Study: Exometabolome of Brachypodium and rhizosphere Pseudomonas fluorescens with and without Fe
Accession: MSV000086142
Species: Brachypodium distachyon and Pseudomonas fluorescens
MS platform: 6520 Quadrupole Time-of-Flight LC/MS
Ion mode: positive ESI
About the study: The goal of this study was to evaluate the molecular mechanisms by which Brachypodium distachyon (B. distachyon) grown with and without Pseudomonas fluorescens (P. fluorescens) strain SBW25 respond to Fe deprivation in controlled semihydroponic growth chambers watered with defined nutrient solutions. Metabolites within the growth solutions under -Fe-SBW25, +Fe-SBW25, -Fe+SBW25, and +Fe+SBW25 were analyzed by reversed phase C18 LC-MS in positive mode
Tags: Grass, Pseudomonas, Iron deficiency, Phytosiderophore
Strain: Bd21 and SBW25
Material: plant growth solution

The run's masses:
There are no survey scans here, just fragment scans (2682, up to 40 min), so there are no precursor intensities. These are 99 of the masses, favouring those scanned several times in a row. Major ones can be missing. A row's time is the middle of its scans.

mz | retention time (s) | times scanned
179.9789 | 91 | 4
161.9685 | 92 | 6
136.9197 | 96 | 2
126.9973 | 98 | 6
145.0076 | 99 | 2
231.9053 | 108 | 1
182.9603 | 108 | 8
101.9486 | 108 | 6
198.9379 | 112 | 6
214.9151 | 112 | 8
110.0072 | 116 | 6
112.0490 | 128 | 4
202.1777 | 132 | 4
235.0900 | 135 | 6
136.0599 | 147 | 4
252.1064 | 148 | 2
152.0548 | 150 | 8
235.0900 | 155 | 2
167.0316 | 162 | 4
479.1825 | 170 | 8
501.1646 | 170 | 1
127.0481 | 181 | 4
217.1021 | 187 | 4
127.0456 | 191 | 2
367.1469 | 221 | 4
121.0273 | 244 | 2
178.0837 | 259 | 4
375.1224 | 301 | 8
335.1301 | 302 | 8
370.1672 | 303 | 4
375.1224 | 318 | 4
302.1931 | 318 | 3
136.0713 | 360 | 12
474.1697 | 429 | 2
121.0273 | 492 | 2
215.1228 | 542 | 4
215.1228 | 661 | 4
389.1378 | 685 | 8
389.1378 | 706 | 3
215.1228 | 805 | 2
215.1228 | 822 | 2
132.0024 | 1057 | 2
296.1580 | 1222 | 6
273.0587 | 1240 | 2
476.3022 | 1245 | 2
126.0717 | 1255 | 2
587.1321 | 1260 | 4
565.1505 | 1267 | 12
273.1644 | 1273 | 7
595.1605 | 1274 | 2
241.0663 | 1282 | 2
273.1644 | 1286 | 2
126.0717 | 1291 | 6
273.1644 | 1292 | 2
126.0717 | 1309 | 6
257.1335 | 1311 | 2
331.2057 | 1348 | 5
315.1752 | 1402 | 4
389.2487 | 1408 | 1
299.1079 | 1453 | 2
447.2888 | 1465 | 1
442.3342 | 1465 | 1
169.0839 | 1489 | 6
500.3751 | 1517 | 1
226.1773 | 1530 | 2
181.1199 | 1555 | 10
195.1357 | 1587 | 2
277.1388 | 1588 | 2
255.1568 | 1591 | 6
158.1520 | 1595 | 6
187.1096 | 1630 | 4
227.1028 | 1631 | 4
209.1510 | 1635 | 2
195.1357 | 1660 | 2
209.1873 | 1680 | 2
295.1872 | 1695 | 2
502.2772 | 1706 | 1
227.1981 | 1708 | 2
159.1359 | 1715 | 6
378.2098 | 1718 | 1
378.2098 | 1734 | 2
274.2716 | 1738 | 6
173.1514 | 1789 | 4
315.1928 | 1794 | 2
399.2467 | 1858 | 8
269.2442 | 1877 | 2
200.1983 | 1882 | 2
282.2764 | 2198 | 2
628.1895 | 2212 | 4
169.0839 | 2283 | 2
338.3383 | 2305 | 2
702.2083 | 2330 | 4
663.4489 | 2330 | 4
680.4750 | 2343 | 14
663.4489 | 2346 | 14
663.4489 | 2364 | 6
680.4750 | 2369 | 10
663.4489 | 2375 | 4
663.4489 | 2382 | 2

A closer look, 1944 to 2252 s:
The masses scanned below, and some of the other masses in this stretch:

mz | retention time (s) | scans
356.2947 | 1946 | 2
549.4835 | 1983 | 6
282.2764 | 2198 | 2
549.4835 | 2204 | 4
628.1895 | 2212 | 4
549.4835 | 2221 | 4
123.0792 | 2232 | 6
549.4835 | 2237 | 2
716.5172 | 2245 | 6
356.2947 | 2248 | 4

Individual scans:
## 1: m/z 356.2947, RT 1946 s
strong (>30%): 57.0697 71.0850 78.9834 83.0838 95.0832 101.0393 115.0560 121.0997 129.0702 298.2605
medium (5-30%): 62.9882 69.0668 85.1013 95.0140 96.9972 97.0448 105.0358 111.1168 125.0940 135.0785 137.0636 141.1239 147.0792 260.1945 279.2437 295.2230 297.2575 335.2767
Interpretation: By mass alone: 121.0997 C9H13+, 111.1168 C8H15+, 85.1013 C6H13+, 83.0838 C6H11+, 71.0850 C5H11+, 57.0697 C4H9+.

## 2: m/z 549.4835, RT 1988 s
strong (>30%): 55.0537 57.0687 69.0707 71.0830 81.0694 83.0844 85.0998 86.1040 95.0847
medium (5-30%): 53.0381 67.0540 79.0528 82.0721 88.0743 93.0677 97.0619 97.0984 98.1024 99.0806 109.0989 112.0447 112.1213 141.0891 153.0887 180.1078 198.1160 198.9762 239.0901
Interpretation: Tentative composition C35H65O4+.
Assigned peaks:
  153.0887 = C9H13O2+
  141.0891 = C8H13O2+
  99.0806 = C6H11O+
  95.0847 = C7H11+
  85.0998 = C6H13+
  83.0844 = C6H11+
  81.0694 = C6H9+
  79.0528 = C6H7+
  67.0540 = C5H7+
  57.0687 = C4H9+
  55.0537 = C4H7+
  53.0381 = C4H5+

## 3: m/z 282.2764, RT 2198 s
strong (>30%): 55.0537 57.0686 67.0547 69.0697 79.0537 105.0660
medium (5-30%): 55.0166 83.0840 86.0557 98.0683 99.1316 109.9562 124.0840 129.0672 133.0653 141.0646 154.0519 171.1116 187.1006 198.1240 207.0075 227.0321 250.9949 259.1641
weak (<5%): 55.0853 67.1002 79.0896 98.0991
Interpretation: Composition C18H36NO+; not identified further. Confidence 1.00.
Assigned peaks:
  83.0840 = C6H11+ (C12H25NO lost)
  79.0537 = C6H7+
  69.0697 = C5H9+
  67.0547 = C5H7+
  57.0686 = C4H9+
  55.0537 = C4H7+
  55.0166 = C3H3O+

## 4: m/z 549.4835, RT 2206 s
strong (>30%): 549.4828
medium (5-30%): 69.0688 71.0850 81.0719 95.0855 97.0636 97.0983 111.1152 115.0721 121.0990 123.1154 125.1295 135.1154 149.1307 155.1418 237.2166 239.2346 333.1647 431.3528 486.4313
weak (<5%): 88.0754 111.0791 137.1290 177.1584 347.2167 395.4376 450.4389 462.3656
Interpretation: Composition C35H65O4+; not identified further. Confidence 0.93.
Assigned peaks:
  549.4828 = C35H65O4+ (precursor)
  239.2346 = C16H31O+
  155.1418 = C10H19O+
  149.1307 = C11H17+
  135.1154 = C10H15+
  123.1154 = C9H15+
  111.1152 = C8H15+
  111.0791 = C7H11O+
  97.0636 = C6H9O+
  95.0855 = C7H11+
  71.0850 = C5H11+
  69.0688 = C5H9+

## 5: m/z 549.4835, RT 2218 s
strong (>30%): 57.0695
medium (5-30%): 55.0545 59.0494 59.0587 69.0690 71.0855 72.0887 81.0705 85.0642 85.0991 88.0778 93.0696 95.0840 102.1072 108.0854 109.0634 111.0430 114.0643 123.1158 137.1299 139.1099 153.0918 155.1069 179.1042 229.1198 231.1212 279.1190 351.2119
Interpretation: C35H65O4+; most likely C35H66O5 as [M+H-H2O]+. No structure assigned. Confidence 0.90. Likely class: Glycerolipids. A better scan would help confirm this.
Assigned peaks:
  179.1042 = C11H15O2+
  139.1099 = C9H15O+
  123.1158 = C9H15+
  111.0430 = C6H7O2+
  109.0634 = C7H9O+
  95.0840 = C7H11+
  93.0696 = C7H9+
  85.0642 = C5H9O+
  71.0855 = C5H11+
  69.0690 = C5H9+
  59.0494 = C3H7O+
  57.0695 = C4H9+
  55.0545 = C4H7+

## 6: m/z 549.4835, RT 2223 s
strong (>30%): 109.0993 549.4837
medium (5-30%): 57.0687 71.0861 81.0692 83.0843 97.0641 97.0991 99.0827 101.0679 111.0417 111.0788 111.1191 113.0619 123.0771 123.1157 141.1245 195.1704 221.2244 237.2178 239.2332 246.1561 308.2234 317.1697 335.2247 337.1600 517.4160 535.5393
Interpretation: Tentative composition C35H65O4+.

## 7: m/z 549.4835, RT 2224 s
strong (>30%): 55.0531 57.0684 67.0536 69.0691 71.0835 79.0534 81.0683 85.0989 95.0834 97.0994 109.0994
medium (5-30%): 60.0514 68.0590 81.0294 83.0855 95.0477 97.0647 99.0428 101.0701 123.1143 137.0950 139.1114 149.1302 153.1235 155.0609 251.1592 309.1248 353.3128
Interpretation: C35H65O4+; most likely C35H66O5 as [M+H-H2O]+. No structure assigned. Confidence 0.90. Likely class: Glycerolipids. A better scan would help confirm this.
Assigned peaks:
  149.1302 = C11H17+
  139.1114 = C9H15O+
  137.0950 = C9H13O+
  109.0994 = C8H13+
  99.0428 = C5H7O2+
  97.0994 = C7H13+
  97.0647 = C6H9O+
  95.0477 = C6H7O+
  83.0855 = C6H11+
  81.0683 = C6H9+
  79.0534 = C6H7+
  69.0691 = C5H9+
  67.0536 = C5H7+
  57.0684 = C4H9+
  55.0531 = C4H7+

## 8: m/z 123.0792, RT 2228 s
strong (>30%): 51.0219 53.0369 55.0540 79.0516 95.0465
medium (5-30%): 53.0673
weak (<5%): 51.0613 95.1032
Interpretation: C8H11O+; most likely C8H10O as [M+H]+. No structure assigned. Much of the strong signal is not assigned to this ion.

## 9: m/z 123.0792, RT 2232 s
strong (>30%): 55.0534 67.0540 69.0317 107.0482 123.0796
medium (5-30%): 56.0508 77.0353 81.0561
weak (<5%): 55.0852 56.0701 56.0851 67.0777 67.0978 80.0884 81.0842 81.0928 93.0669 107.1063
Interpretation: C8H11O+; most likely C8H10O as [M+H]+. No structure assigned. Confidence 0.81.
Candidates for C8H10O [M+H]+, with the chance of each:
  2,6-Xylenol, Cc1cccc(C)c1O 0.39
  cycloocta-1,3,5-trien-1-ol, OC1=CC=CC=CCC1 0.03
  other 0.58
Assigned peaks:
  123.0796 = C8H11O+ (precursor)
  107.0482 = C7H7O+ (CH4 lost)
  67.0540 = C5H7+ (C3H4O lost)
  55.0534 = C4H7+ (C4H4O lost)

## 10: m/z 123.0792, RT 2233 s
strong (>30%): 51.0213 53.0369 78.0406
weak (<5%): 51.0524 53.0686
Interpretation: Composition C8H11O+; not identified further. A better scan would help confirm this. Much of the strong signal is not assigned to this ion.

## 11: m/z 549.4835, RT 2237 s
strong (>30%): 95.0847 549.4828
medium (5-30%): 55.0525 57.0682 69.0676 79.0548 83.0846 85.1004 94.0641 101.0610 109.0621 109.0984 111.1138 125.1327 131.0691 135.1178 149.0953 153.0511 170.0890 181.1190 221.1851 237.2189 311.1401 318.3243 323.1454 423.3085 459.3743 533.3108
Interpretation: Composition C35H65O4+; not identified further. A better scan would help confirm this.

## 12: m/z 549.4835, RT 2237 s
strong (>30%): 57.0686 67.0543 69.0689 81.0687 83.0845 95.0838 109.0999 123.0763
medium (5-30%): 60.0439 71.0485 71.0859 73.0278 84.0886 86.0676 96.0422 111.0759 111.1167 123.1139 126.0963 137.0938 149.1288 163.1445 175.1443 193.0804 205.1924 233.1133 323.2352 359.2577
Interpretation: Tentative composition C35H65O4+. Confidence 0.54.
Assigned peaks:
  205.1924 = C15H25+
  111.1167 = C8H15+
  109.0999 = C8H13+
  95.0838 = C7H11+
  83.0845 = C6H11+
  81.0687 = C6H9+
  73.0278 = C3H5O2+
  71.0859 = C5H11+
  71.0485 = C4H7O+
  69.0689 = C5H9+
  67.0543 = C5H7+
  57.0686 = C4H9+

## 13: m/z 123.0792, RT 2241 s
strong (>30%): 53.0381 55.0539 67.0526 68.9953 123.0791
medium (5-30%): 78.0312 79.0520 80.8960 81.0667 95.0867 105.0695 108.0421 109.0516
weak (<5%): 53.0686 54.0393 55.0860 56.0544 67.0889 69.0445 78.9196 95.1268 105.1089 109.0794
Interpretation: C8H11O+; most likely C8H10O as [M+H]+. No structure assigned. Confidence 0.78.
Assigned peaks:
  123.0791 = C8H11O+ (precursor)
  105.0695 = C8H9+ (H2O lost)
  67.0526 = C5H7+ (C3H4O lost)
  55.0539 = C4H7+ (C4H4O lost)
  53.0381 = C4H5+ (C4H6O lost)

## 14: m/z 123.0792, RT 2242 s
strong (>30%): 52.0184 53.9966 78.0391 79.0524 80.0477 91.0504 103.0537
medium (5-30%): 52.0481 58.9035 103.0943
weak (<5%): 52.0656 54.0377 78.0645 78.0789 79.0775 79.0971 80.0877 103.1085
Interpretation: Tentative composition C8H11O+. Much of the strong signal is not assigned to this ion.

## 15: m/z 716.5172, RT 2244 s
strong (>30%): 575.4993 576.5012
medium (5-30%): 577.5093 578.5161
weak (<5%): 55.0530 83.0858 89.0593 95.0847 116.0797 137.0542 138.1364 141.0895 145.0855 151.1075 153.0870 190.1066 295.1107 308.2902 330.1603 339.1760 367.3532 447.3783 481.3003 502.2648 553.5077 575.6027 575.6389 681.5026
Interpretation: Fragments are those of a phosphatidylethanolamine. Mass fits PE 34:2, C39H74NO8P, as [M+H]+. Only the total of carbons and double bonds is known.
Assigned peaks:
  575.4993 = C37H67O4+ (C2H8NO4P lost)
  95.0847 = C7H11+

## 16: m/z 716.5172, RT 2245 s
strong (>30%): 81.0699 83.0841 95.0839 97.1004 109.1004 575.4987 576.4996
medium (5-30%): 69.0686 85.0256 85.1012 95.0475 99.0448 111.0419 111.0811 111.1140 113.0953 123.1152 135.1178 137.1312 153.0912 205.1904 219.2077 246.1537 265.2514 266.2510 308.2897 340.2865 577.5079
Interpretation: Fragments are those of a phosphatidylethanolamine. Mass fits PE 34:2, C39H74NO8P, as [M+H]+. Sum composition; the individual chains are not resolved.
Assigned peaks:
  575.4987 = C37H67O4+ (C2H8NO4P lost)
  265.2514 = C18H33O+
  219.2077 = C16H27+
  137.1312 = C10H17+
  123.1152 = C9H15+
  113.0953 = C7H13O+
  109.1004 = C8H13+
  97.1004 = C7H13+
  95.0839 = C7H11+
  95.0475 = C6H7O+
  85.1012 = C6H13+
  83.0841 = C6H11+
  81.0699 = C6H9+
  69.0686 = C5H9+

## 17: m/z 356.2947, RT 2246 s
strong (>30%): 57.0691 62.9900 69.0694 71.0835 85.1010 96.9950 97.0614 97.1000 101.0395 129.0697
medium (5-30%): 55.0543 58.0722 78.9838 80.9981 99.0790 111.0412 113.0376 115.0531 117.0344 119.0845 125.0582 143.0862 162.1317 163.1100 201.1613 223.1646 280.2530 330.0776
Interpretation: By mass alone: 129.0697 C10H9+, 119.0845 C9H11+, 115.0531 C9H7+, 113.0376 C9H5+, 97.1000 C7H13+, 85.1010 C6H13+, 69.0694 C5H9+, 57.0691 C4H9+, 55.0543 C4H7+. Formula candidates: C21H42NOS+, score 0.29.

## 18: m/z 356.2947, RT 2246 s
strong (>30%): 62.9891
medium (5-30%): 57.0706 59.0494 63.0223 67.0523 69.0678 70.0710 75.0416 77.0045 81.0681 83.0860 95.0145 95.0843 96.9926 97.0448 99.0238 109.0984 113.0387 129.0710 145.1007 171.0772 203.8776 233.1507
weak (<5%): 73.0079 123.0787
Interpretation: By mass alone: 145.1007 C11H13+, 113.0387 C9H5+, 95.0843 C7H11+, 63.0223 C5H3+, 59.0494 C3H7O+. Formula candidates: C21H42NOS+, score 0.25.

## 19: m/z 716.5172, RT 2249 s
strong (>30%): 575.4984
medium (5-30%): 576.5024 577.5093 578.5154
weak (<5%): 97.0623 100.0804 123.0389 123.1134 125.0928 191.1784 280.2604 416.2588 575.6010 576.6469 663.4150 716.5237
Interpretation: PE 34:2, C39H74NO8P, [M+H]+; phosphatidylethanolamine by its class-specific fragments. Only the total of carbons and double bonds is known.
Assigned peaks:
  716.5237 = C39H75NO8P+ (precursor)
  575.4984 = C37H67O4+ (C2H8NO4P lost)

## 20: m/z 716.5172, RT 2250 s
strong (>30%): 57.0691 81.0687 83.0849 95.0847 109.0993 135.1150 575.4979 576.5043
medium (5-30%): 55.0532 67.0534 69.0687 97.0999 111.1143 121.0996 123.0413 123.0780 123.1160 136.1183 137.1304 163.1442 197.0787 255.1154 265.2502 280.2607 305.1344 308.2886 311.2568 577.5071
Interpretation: [M+H]+ of PE 34:2, C39H74NO8P (rule-based lipid annotation). Sum composition; the individual chains are not resolved.
Assigned peaks:
  575.4979 = C37H67O4+ (C2H8NO4P lost)
  311.2568 = C19H35O3+
  280.2607 = C18H34NO+
  265.2502 = C18H33O+
  255.1154 = C20H15+
  197.0787 = C10H13O4+
  137.1304 = C10H17+
  135.1150 = C10H15+
  123.1160 = C9H15+
  121.0996 = C9H13+
  109.0993 = C8H13+
  97.0999 = C7H13+
  95.0847 = C7H11+
  83.0849 = C6H11+
  81.0687 = C6H9+
  69.0687 = C5H9+
  67.0534 = C5H7+
  57.0691 = C4H9+
  55.0532 = C4H7+

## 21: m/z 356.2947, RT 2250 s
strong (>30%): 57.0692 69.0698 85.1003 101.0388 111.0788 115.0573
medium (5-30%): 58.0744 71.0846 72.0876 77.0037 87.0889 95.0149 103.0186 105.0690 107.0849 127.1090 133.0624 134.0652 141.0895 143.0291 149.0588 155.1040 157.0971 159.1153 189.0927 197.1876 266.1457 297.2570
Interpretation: By mass alone: 159.1153 C12H15+, 107.0849 C8H11+, 105.0690 C8H9+, 101.0388 C8H5+, 85.1003 C6H13+, 71.0846 C5H11+, 69.0698 C5H9+, 57.0692 C4H9+. Formula candidates: C21H42NOS+, score 0.20.

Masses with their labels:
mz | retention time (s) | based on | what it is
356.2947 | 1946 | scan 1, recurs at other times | unlabelled (perhaps background, or a peak's tail)
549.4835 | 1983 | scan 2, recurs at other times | tentatively C35H65O4+ (perhaps background, or a peak's tail)
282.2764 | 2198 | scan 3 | C18H36NO+
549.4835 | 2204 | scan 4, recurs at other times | C35H65O4+ (perhaps background, or a peak's tail)
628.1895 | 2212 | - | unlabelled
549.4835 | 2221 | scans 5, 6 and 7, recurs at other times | probably C35H66O5 [M+H-H2O]+ (perhaps background, or a peak's tail)
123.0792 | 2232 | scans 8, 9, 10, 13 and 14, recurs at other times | probably C8H10O [M+H]+ (the spectrum may be mixed) (perhaps background, or a peak's tail)
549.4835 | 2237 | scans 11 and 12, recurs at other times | probably C35H65O4+ (perhaps background, or a peak's tail)
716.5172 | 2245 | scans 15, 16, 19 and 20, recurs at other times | PE 34:2, C39H74NO8P [M+H]+ (perhaps background, or a peak's tail)
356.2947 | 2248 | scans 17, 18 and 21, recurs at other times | unlabelled (perhaps background, or a peak's tail)